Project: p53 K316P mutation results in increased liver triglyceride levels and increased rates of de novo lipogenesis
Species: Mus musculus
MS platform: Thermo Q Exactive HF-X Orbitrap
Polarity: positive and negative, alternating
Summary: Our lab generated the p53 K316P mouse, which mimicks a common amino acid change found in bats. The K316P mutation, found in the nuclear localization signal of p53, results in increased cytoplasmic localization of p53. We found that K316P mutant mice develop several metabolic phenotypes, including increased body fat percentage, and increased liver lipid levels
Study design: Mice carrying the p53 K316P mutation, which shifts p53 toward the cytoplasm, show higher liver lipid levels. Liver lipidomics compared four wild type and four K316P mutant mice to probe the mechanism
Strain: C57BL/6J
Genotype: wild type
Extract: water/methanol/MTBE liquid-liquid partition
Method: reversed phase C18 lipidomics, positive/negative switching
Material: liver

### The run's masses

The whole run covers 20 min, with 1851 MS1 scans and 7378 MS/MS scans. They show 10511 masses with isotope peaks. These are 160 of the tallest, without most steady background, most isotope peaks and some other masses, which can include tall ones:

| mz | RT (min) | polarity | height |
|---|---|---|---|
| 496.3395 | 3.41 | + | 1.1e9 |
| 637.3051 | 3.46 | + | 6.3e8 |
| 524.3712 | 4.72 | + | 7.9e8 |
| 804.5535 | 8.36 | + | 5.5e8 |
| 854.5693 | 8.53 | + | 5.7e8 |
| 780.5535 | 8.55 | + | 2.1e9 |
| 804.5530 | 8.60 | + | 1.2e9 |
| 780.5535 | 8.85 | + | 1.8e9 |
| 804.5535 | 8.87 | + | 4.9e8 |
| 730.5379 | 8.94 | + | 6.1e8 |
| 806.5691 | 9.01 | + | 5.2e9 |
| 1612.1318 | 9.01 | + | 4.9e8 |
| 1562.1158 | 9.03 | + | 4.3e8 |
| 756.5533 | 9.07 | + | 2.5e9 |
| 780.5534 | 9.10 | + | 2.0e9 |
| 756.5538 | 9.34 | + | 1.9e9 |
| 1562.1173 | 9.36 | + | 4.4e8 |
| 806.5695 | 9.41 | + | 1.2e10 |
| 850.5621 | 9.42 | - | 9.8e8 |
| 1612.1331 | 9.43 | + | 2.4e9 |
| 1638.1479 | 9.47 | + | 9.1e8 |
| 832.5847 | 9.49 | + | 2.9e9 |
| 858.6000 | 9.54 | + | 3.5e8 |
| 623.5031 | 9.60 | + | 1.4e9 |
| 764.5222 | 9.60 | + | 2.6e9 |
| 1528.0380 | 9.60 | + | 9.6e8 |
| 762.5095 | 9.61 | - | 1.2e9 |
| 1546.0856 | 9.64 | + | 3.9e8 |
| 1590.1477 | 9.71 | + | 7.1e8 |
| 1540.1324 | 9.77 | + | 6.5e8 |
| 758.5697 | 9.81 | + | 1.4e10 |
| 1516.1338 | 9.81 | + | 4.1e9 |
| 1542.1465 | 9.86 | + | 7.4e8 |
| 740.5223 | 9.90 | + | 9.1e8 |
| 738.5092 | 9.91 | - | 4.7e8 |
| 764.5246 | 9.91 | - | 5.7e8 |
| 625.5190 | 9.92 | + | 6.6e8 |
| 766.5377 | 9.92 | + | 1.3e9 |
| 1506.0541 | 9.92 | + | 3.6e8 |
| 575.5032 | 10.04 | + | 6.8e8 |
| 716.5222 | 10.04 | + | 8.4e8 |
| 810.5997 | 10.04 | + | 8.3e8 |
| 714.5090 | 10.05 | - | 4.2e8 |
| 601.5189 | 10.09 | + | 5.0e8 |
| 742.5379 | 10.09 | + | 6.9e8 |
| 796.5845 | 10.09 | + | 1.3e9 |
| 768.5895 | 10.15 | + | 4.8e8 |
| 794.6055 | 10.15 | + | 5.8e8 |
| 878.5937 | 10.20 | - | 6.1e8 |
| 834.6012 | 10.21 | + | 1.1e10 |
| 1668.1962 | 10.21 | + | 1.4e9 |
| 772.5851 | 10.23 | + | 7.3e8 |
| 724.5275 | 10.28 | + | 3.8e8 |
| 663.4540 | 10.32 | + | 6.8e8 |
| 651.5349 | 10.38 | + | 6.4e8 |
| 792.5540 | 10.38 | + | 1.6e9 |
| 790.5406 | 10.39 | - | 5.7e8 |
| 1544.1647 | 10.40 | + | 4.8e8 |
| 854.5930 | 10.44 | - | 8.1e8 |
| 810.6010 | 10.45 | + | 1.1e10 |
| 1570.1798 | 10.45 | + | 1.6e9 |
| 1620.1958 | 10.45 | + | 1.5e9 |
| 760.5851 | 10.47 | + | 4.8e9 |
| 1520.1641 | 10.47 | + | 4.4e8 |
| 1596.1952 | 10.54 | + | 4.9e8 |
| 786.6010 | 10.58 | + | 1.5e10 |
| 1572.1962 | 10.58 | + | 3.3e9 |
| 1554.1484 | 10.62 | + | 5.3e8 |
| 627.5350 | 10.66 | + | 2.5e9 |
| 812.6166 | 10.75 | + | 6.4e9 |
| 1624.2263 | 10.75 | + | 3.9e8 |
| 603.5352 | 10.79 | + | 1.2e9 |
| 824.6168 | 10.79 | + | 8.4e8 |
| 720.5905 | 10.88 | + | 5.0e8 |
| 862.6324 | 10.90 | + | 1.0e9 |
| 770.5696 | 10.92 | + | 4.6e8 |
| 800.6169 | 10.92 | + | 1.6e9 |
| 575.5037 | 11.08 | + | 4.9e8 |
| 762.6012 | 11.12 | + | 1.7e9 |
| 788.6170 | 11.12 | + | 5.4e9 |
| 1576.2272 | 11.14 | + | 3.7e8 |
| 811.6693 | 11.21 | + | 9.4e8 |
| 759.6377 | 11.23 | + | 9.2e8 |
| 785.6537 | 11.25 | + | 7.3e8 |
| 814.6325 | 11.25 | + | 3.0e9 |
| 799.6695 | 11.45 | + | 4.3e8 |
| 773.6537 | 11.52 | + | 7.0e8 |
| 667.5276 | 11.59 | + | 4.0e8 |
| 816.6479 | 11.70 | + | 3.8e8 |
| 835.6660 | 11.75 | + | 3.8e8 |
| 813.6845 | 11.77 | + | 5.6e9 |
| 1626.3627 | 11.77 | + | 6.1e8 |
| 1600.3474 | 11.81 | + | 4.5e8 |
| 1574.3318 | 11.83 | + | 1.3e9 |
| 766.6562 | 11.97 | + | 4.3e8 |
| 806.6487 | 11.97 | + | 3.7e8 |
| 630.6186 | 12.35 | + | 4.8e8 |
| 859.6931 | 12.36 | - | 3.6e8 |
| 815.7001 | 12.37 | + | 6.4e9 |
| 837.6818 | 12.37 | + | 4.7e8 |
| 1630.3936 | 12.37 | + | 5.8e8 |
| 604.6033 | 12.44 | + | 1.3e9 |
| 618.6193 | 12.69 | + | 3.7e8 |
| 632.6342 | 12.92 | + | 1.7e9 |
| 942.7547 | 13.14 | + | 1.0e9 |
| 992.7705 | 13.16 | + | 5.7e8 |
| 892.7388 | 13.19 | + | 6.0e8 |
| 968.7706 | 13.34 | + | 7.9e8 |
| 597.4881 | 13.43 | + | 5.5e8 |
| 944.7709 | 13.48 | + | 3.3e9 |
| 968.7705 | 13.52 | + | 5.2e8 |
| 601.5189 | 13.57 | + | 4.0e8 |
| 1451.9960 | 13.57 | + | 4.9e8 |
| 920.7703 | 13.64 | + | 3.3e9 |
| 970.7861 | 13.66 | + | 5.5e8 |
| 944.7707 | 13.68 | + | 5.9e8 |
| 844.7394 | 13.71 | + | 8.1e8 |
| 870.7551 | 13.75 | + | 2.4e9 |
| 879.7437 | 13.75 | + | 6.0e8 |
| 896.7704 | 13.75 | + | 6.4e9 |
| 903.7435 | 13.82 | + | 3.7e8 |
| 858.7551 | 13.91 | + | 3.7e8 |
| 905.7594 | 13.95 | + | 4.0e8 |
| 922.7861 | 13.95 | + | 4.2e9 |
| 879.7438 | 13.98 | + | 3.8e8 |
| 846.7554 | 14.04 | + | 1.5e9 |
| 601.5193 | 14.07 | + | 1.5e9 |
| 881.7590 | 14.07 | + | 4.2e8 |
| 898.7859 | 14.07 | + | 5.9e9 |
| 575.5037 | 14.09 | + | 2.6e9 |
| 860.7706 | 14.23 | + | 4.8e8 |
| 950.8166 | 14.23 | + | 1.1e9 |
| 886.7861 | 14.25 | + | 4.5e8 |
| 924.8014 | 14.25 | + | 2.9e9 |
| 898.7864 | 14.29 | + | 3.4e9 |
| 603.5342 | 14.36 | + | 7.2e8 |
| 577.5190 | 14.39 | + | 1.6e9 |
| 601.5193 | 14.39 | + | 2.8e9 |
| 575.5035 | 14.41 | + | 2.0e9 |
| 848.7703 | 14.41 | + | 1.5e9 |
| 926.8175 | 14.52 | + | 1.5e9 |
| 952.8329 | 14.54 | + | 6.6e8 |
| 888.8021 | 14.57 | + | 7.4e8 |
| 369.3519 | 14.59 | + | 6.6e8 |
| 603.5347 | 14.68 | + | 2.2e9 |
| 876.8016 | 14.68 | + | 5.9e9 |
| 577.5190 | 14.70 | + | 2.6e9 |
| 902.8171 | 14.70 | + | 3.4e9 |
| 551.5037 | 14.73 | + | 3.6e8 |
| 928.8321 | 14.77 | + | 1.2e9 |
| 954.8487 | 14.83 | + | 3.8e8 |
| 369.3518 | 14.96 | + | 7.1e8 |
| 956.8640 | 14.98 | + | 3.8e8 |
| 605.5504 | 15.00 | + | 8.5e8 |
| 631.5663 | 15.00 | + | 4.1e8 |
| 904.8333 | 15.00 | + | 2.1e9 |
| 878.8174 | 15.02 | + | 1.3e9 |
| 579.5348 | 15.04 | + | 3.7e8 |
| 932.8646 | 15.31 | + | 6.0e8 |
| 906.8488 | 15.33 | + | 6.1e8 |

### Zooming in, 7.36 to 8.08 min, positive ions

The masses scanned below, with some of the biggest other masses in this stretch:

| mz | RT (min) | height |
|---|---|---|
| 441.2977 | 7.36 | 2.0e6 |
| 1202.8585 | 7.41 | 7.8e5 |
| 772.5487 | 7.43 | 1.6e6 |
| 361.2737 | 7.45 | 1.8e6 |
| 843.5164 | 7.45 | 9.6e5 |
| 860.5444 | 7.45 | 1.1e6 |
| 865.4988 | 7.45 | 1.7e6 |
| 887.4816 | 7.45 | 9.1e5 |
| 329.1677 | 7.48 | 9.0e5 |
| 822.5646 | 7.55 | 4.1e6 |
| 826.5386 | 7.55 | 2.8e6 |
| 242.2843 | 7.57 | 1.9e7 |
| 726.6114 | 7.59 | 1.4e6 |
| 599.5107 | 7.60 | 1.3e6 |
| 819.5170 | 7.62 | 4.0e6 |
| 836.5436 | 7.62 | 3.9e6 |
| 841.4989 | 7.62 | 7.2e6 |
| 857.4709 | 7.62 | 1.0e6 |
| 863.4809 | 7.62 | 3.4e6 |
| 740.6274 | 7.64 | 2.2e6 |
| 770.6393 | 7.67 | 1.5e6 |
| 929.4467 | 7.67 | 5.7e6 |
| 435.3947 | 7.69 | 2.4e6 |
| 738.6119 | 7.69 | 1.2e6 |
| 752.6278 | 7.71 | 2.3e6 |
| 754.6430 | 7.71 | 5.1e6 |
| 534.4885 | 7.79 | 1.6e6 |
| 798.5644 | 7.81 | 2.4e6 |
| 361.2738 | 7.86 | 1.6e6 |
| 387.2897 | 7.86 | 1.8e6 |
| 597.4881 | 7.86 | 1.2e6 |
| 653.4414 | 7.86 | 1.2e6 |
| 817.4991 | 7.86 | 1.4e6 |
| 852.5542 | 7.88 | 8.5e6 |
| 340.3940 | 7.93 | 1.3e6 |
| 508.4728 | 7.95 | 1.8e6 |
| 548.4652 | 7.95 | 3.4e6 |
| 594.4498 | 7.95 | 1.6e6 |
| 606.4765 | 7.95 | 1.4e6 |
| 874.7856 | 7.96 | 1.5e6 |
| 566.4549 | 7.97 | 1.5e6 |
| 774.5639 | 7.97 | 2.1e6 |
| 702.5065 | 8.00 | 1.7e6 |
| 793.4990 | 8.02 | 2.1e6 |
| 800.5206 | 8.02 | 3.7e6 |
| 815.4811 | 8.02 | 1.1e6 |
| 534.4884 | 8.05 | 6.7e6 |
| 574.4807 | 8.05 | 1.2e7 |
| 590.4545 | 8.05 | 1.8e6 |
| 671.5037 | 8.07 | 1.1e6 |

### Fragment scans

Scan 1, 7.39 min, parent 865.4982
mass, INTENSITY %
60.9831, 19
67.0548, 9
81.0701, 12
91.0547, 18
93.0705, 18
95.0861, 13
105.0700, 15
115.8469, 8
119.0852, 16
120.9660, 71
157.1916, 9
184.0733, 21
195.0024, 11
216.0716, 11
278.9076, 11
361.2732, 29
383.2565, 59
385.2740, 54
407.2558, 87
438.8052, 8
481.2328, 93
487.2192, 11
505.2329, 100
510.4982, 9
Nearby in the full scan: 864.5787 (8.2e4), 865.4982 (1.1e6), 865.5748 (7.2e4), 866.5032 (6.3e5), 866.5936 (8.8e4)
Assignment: Tentative composition C48H75NaO10P+.
Fragment ions: m/z 67.0548 C5H7+; m/z 81.0701 C6H9+; m/z 91.0547 C7H7+; m/z 93.0705 C7H9+; m/z 95.0861 C7H11+; m/z 105.0700 C8H9+; m/z 119.0852 C9H11+; m/z 361.2732 C21H38NaO3+; m/z 481.2328 C23H39NaO7P+; m/z 505.2329 C25H39NaO7P+

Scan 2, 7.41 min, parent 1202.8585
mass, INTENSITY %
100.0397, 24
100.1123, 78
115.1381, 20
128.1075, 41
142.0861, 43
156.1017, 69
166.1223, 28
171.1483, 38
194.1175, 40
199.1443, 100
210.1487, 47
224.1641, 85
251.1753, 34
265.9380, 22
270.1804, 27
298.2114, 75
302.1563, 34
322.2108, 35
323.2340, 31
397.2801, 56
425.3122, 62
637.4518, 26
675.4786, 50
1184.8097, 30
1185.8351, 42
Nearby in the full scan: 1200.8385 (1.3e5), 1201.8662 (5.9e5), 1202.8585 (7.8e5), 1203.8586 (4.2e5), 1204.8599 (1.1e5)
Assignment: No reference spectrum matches. No confident formula. Precursor loses NH3 to 1185.8351. Low-mass fragments fit 128.1075 C7H14NO+, 100.1123 C6H14N+, 100.0397 C4H6NO2+.

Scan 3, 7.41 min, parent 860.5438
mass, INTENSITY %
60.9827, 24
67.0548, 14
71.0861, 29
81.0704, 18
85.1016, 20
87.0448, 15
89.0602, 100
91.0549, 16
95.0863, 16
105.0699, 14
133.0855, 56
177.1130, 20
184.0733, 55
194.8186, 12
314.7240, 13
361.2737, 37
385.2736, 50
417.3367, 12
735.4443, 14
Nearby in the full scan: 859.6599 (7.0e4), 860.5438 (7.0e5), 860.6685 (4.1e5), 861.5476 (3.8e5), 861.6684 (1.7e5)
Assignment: A weak lead: PS 42:8, C48H78NO10P, [M+H]+. Estimated probability 0.55.
Fragment ions: m/z 67.0548 C5H7+; m/z 71.0861 C5H11+; m/z 81.0704 C6H9+; m/z 85.1016 C6H13+; m/z 87.0448 C4H7O2+; m/z 91.0549 C7H7+; m/z 95.0863 C7H11+; m/z 105.0699 C8H9+; m/z 184.0733 C5H15NO4P+; m/z 361.2737 C23H37O3+; m/z 417.3367 C27H45O3+

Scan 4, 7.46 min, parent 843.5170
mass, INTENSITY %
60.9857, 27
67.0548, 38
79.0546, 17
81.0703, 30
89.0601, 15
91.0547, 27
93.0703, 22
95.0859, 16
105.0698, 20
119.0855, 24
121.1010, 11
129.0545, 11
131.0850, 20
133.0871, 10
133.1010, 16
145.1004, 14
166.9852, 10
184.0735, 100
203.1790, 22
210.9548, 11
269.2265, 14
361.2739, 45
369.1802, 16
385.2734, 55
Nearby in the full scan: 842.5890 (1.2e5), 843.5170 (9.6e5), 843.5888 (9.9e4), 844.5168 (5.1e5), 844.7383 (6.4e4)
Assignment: Elutes with scan 1, and the two masses fit one molecule, C48H75O10P, as [M+Na]+ there and [M+H]+ here. Without that clue: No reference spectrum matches. No confident formula. Low-mass fragments fit 133.1010 C10H13+, 133.0871 C6H13O3+, 121.1010 C9H13+, 119.0855 C9H11+, 105.0698 C8H9+, 95.0859 C7H11+, 93.0703 C7H9+, 91.0547 C7H7+, 89.0601 C4H9O2+, 81.0703 C6H9+, 79.0546 C6H7+, 67.0548 C5H7+.

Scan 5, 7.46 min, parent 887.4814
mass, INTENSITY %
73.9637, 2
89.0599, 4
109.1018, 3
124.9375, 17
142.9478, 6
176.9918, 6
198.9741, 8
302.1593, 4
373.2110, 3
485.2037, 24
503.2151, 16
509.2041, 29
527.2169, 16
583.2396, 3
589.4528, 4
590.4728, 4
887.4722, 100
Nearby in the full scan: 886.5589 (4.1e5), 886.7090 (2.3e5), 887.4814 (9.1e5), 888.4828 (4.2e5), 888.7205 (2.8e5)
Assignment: Elutes with scan 1, and together they fit one molecule, C48H75O10P, as [M+Na]+ there and [M+2Na-H]+ here. Without that clue: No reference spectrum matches. No confident formula. Low-mass fragments fit 109.1018 C8H13+, 89.0599 C4H9O2+.

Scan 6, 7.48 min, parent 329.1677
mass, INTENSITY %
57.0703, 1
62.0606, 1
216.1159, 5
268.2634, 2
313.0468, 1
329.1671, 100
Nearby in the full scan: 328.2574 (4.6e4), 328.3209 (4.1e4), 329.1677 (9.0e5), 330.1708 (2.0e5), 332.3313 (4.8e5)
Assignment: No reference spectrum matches. No confident formula. Low-mass fragments fit 62.0606 C2H8NO+, 57.0703 C4H9+.

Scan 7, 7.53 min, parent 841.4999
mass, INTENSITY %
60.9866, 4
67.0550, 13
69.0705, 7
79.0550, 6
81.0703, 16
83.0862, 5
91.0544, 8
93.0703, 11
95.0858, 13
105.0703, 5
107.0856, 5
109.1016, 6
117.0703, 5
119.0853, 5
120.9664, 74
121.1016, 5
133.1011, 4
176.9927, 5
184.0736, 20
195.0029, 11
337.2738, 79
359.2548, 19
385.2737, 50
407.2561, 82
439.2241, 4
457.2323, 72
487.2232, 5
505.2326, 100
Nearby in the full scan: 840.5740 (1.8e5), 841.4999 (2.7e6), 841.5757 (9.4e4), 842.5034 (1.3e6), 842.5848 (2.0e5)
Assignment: Tentative composition C46H75NaO10P+.
Fragment ions: m/z 67.0550 C5H7+; m/z 69.0705 C5H9+; m/z 79.0550 C6H7+; m/z 81.0703 C6H9+; m/z 83.0862 C6H11+; m/z 91.0544 C7H7+; m/z 93.0703 C7H9+; m/z 95.0858 C7H11+; m/z 105.0703 C8H9+; m/z 107.0856 C8H11+; m/z 109.1016 C8H13+; m/z 117.0703 C9H9+; m/z 119.0853 C9H11+; m/z 121.1016 C9H13+; m/z 133.1011 C10H13+; m/z 176.9927 C3H7NaO5P+; m/z 195.0029 C3H9NaO6P+; m/z 487.2232 C25H37NaO6P+; m/z 505.2326 C25H39NaO7P+

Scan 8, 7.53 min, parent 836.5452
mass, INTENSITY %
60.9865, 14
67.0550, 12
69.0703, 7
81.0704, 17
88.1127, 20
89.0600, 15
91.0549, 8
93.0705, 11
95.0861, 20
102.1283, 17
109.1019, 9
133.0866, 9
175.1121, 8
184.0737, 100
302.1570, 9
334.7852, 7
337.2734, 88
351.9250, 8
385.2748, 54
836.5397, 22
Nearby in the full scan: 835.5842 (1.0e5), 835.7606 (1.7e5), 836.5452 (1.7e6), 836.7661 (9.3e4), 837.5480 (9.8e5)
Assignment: Likely formula C46H78NO10P ([M+H]+, ion C46H79NO10P+). Estimated probability 0.73. Class: Glycerophospholipids.
Fragment ions: m/z 67.0550 C5H7+; m/z 69.0703 C5H9+; m/z 81.0704 C6H9+; m/z 88.1127 C5H14N+; m/z 91.0549 C7H7+; m/z 93.0705 C7H9+; m/z 95.0861 C7H11+; m/z 102.1283 C6H16N+; m/z 109.1019 C8H13+; m/z 175.1121 C12H15O+; m/z 184.0737 C5H15NO4P+; m/z 337.2734 C21H37O3+; m/z 385.2748 C25H37O3+; m/z 836.5397 precursor

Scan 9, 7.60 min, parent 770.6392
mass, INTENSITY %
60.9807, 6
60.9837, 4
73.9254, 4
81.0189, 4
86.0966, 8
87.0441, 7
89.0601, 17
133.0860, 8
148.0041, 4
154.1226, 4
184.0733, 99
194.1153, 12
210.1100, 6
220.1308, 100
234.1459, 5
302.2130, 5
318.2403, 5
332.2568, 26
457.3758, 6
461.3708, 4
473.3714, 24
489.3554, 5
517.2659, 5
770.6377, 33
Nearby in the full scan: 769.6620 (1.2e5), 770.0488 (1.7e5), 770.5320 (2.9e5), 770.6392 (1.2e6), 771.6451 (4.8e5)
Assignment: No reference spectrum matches. No confident formula. Low-mass fragments fit 89.0601 C4H9O2+, 87.0441 C4H7O2+, 86.0966 C5H12N+.

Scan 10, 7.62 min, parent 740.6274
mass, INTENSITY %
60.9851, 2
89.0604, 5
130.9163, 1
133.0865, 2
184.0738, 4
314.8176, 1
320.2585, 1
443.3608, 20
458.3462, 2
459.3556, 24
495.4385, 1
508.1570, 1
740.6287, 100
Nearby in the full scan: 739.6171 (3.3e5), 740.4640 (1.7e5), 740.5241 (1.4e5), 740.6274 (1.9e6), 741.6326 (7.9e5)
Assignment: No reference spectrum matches. No confident formula. Low-mass fragments fit 133.0865 C6H13O3+, 89.0604 C4H9O2+.

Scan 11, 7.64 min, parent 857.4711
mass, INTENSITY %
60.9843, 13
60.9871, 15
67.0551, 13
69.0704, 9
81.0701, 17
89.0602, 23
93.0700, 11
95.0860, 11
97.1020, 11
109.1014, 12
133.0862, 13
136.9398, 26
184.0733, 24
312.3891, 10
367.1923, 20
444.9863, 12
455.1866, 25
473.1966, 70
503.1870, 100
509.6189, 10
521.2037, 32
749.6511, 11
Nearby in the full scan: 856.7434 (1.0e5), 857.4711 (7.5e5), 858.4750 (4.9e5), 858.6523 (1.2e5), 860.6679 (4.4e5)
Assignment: Comes out with scan 7, and the two masses fit one molecule, C46H75O10P, as [M+Na]+ there and [M+K]+ here. The ion is then C46H75KO10P+.
Fragment ions: m/z 67.0551 C5H7+; m/z 69.0704 C5H9+; m/z 81.0701 C6H9+; m/z 93.0700 C7H9+; m/z 95.0860 C7H11+; m/z 97.1020 C7H13+; m/z 109.1014 C8H13+; m/z 367.1923 C23H27O4+; m/z 503.1870 C26H32O8P+

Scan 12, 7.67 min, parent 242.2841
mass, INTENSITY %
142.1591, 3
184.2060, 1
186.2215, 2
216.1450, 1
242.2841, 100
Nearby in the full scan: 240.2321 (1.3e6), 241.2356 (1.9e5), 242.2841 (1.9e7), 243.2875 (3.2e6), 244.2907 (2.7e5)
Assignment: [M]+ of C16H36N; probably Tetrabutylammonium, CCCC[N+](CCCC)(CCCC)CCCC or a near isomer. Estimated probability 0.88. Class: Organonitrogen compounds.
Fragment ions: m/z 142.1591 C9H20N+ (C7H16 lost); m/z 184.2060 C12H26N+ (C4H10 lost); m/z 186.2215 C12H28N+ (C4H8 lost); m/z 242.2841 precursor
Chance of each structure for C16H36N [M]+: Tetrabutylammonium, CCCC[N+](CCCC)(CCCC)CCCC: 0.47; something else: 0.53

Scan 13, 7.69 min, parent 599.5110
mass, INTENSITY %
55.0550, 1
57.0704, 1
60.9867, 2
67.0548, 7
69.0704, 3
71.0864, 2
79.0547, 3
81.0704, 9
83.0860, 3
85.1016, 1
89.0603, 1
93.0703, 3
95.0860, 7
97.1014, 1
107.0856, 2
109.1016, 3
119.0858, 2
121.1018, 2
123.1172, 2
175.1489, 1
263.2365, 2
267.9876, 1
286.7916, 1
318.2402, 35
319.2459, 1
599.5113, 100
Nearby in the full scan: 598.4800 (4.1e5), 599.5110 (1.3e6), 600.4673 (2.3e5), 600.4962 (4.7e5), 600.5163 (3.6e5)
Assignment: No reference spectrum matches. Ranked ion formulas (unconfirmed): C33H67N4O5+, score 0.31. Low-mass fragments fit 123.1172 C9H15+, 109.1016 C8H13+, 107.0856 C8H11+, 95.0860 C7H11+, 93.0703 C7H9+, 83.0860 C6H11+, 81.0704 C6H9+, 79.0547 C6H7+, 69.0704 C5H9+, 67.0548 C5H7+.

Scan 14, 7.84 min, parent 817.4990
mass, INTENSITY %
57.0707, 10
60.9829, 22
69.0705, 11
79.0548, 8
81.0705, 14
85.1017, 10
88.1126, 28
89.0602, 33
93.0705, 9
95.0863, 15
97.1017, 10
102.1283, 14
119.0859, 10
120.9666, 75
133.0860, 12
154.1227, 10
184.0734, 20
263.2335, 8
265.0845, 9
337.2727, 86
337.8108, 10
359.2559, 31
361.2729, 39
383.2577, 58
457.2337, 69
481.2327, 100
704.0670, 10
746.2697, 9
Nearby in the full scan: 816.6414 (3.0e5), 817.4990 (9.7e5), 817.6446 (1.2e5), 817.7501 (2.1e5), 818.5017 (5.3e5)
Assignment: Tentative composition C44H75NaO10P+.
Fragment ions: m/z 57.0707 C4H9+; m/z 69.0705 C5H9+; m/z 79.0548 C6H7+; m/z 81.0705 C6H9+; m/z 85.1017 C6H13+; m/z 93.0705 C7H9+; m/z 95.0863 C7H11+; m/z 97.1017 C7H13+; m/z 119.0859 C9H11+; m/z 337.2727 C19H38NaO3+; m/z 359.2559 C21H36NaO3+; m/z 361.2729 C21H38NaO3+; m/z 457.2337 C21H39NaO7P+; m/z 481.2327 C23H39NaO7P+

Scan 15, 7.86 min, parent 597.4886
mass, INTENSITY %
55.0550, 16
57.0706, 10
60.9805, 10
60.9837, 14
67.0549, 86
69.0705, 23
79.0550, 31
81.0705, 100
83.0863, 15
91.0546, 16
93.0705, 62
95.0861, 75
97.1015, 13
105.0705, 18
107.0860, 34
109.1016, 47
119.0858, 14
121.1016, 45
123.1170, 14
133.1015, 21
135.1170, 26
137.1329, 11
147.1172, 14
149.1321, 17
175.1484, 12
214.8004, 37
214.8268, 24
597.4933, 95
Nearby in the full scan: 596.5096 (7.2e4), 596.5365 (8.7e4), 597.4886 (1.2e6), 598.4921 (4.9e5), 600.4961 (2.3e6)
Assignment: Tentative composition C39H65O4+.
Fragment ions: m/z 55.0550 C4H7+; m/z 57.0706 C4H9+; m/z 67.0549 C5H7+; m/z 69.0705 C5H9+; m/z 79.0550 C6H7+; m/z 81.0705 C6H9+; m/z 83.0863 C6H11+; m/z 91.0546 C7H7+; m/z 93.0705 C7H9+; m/z 95.0861 C7H11+; m/z 97.1015 C7H13+; m/z 105.0705 C8H9+; m/z 107.0860 C8H11+; m/z 109.1016 C8H13+; m/z 119.0858 C9H11+; m/z 121.1016 C9H13+; m/z 123.1170 C9H15+; m/z 133.1015 C10H13+; m/z 135.1170 C10H15+; m/z 137.1329 C10H17+; m/z 147.1172 C11H15+; m/z 149.1321 C11H17+; m/z 175.1484 C13H19+; m/z 597.4933 precursor

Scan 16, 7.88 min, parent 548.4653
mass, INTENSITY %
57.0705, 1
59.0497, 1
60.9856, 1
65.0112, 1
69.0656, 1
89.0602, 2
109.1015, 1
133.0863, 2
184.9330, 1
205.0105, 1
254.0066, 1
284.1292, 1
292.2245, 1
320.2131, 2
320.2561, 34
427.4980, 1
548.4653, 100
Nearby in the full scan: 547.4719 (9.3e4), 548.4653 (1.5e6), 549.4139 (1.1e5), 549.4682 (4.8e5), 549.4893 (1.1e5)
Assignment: Likely formula C32H63NO4 ([M+Na]+, ion C32H63NNaO4+). Estimated probability 0.76.
Fragment ions: m/z 292.2245 C16H31NNaO2+; m/z 320.2561 C18H35NNaO2+; m/z 548.4653 precursor
Chance of each structure for C32H63NO4 [M+Na]+: CCCCCCCCCCCCCC(=O)OC(CCCCCCCCCCC)CC(=O)NCCCCO: 0.07; 2-(2-tetradecanoyloxyethylamino)ethyl tetradecanoate, CCCCCCCCCCCCCC(=O)OCCNCCOC(=O)CCCCCCCCCCCCC: 0.04; something else: 0.89

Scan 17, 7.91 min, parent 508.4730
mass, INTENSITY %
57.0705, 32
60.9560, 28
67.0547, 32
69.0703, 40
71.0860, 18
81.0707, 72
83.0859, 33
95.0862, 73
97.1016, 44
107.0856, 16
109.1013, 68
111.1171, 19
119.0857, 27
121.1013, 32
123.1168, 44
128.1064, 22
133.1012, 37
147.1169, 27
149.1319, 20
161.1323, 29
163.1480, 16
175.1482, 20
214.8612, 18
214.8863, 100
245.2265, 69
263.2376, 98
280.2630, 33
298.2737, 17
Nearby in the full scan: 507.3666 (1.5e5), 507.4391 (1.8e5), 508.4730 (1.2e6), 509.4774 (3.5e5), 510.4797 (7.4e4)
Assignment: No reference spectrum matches. No confident formula. Low-mass fragments fit 163.1480 C12H19+, 161.1323 C12H17+, 147.1169 C11H15+, 133.1012 C10H13+, 123.1168 C9H15+, 121.1013 C9H13+, 119.0857 C9H11+, 111.1171 C8H15+, 109.1013 C8H13+, 107.0856 C8H11+, 97.1016 C7H13+, 95.0862 C7H11+, 83.0859 C6H11+, 81.0707 C6H9+, 71.0860 C5H11+, 69.0703 C5H9+, 67.0547 C5H7+, 57.0705 C4H9+.

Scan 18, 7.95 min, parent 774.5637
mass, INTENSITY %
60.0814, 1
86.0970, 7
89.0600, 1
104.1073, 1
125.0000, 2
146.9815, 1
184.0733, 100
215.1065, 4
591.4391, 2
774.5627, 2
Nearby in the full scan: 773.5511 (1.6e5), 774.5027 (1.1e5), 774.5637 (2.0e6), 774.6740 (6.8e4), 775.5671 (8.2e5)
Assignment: Likely formula C42H80NO9P ([M+H]+, ion C42H81NO9P+). Estimated probability 0.85.
Fragment ions: m/z 86.0970 C5H12N+; m/z 184.0733 C5H15NO4P+; m/z 215.1065 C14H15O2+; m/z 774.5627 precursor

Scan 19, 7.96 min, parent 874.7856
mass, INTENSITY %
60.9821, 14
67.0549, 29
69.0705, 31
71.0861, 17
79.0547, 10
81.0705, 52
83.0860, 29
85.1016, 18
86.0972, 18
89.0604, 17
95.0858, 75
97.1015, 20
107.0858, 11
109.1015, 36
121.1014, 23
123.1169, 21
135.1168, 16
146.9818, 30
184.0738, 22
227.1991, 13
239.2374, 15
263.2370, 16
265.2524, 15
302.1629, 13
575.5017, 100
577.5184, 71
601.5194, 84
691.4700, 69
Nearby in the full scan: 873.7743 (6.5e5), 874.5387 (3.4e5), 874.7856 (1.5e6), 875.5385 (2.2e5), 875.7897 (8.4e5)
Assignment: The ion is C55H104NO6+. Estimated probability 0.99. Class: Glycerolipids.
Fragment ions: m/z 67.0549 C5H7+; m/z 69.0705 C5H9+; m/z 71.0861 C5H11+; m/z 79.0547 C6H7+; m/z 81.0705 C6H9+; m/z 83.0860 C6H11+; m/z 85.1016 C6H13+; m/z 95.0858 C7H11+; m/z 97.1015 C7H13+; m/z 107.0858 C8H11+; m/z 109.1015 C8H13+; m/z 121.1014 C9H13+; m/z 123.1169 C9H15+; m/z 135.1168 C10H15+; m/z 239.2374 C16H31O+; m/z 263.2370 C18H31O+; m/z 265.2524 C18H33O+; m/z 577.5184 C37H69O4+; m/z 601.5194 C39H69O4+

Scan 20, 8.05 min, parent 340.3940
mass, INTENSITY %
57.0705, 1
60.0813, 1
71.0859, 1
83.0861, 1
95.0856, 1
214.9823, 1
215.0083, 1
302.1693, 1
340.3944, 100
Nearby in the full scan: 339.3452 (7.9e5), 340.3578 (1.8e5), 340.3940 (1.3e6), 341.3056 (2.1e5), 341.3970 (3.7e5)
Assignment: The ion is C23H50N+. This scan alone may not settle the call.

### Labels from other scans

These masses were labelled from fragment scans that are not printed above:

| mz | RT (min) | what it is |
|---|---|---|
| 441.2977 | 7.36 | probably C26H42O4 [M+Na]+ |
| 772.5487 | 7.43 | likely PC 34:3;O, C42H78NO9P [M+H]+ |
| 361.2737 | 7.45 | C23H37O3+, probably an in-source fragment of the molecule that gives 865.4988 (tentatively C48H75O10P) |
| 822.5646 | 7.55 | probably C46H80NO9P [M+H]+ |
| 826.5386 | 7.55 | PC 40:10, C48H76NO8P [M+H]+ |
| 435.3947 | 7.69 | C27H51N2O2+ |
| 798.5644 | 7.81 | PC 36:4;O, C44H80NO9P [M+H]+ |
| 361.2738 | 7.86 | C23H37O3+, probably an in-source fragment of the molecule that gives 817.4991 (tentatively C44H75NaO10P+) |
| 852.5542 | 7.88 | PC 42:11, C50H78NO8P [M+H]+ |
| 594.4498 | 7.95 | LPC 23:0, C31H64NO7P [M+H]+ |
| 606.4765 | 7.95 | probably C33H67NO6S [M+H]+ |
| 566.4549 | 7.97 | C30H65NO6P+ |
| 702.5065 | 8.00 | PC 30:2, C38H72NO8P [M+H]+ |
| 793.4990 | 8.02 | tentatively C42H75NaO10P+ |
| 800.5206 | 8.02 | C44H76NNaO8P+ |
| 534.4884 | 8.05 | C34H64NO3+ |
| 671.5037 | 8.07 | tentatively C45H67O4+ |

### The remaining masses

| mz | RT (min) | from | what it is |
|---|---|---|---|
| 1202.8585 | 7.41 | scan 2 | unassigned |
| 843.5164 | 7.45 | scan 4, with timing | probably [M+H]+ of the molecule that gives 865.4988 (tentatively C48H75O10P) |
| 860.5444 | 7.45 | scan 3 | tentatively PS 42:8, C48H78NO10P [M+H]+ |
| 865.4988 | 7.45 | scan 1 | tentatively C48H75NaO10P+, which with 843.5164, 887.4816 and 361.2737 fits [M+Na]+ of C48H75O10P |
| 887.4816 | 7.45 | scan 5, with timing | probably [M+2Na-H]+ of the molecule that gives 865.4988 (tentatively C48H75O10P) |
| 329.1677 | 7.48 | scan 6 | unassigned |
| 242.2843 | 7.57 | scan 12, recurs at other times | likely Tetrabutylammonium or an isomer, C16H36N [M]+, usually a lab contaminant (perhaps background, or a peak's tail) |
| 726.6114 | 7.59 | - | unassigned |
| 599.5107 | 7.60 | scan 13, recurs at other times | unassigned (perhaps background, or a peak's tail) |
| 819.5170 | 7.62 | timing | probably [M+H]+ of the molecule that gives 841.4989 (tentatively C46H75O10P) |
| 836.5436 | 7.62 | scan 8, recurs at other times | probably C46H78NO10P [M+H]+ (perhaps background, or a peak's tail) |
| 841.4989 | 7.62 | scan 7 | tentatively C46H75NaO10P+, which with 819.5170, 857.4709 and 863.4809 fits [M+Na]+ of C46H75O10P |
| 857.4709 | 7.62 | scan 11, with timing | probably [M+K]+ of the molecule that gives 841.4989 (tentatively C46H75O10P) |
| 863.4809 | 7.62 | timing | probably [M+2Na-H]+ of the molecule that gives 841.4989 (tentatively C46H75O10P) |
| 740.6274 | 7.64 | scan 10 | unassigned |
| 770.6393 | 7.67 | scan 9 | unassigned |
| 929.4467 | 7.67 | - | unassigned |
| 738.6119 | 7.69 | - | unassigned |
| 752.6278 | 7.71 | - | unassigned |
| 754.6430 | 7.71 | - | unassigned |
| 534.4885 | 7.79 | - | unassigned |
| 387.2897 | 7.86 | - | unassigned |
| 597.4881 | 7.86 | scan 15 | tentatively C39H65O4+ |
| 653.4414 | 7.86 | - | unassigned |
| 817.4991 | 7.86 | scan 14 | tentatively C44H75NaO10P+ |
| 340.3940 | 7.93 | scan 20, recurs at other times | probably C23H50N+ (perhaps background, or a peak's tail) |
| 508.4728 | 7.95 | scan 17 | unassigned |
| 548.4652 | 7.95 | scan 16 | probably C32H63NO4 [M+Na]+ |
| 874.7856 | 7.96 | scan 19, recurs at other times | C55H104NO6+ (perhaps background, or a peak's tail) |
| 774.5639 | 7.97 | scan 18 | probably C42H80NO9P [M+H]+ |
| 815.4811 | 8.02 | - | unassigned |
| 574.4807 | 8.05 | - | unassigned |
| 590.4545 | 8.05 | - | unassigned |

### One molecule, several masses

- At 7.45 min, 4 masses probably come from one molecule, C48H75O10P: 865.4988 [M+Na]+, 843.5164 [M+H]+, 887.4816 [M+2Na-H]+ and 361.2737 fragment.
- At 7.62 min, 4 masses probably come from one molecule, C46H75O10P: 841.4989 [M+Na]+, 819.5170 [M+H]+, 857.4709 [M+K]+ and 863.4809 [M+2Na-H]+.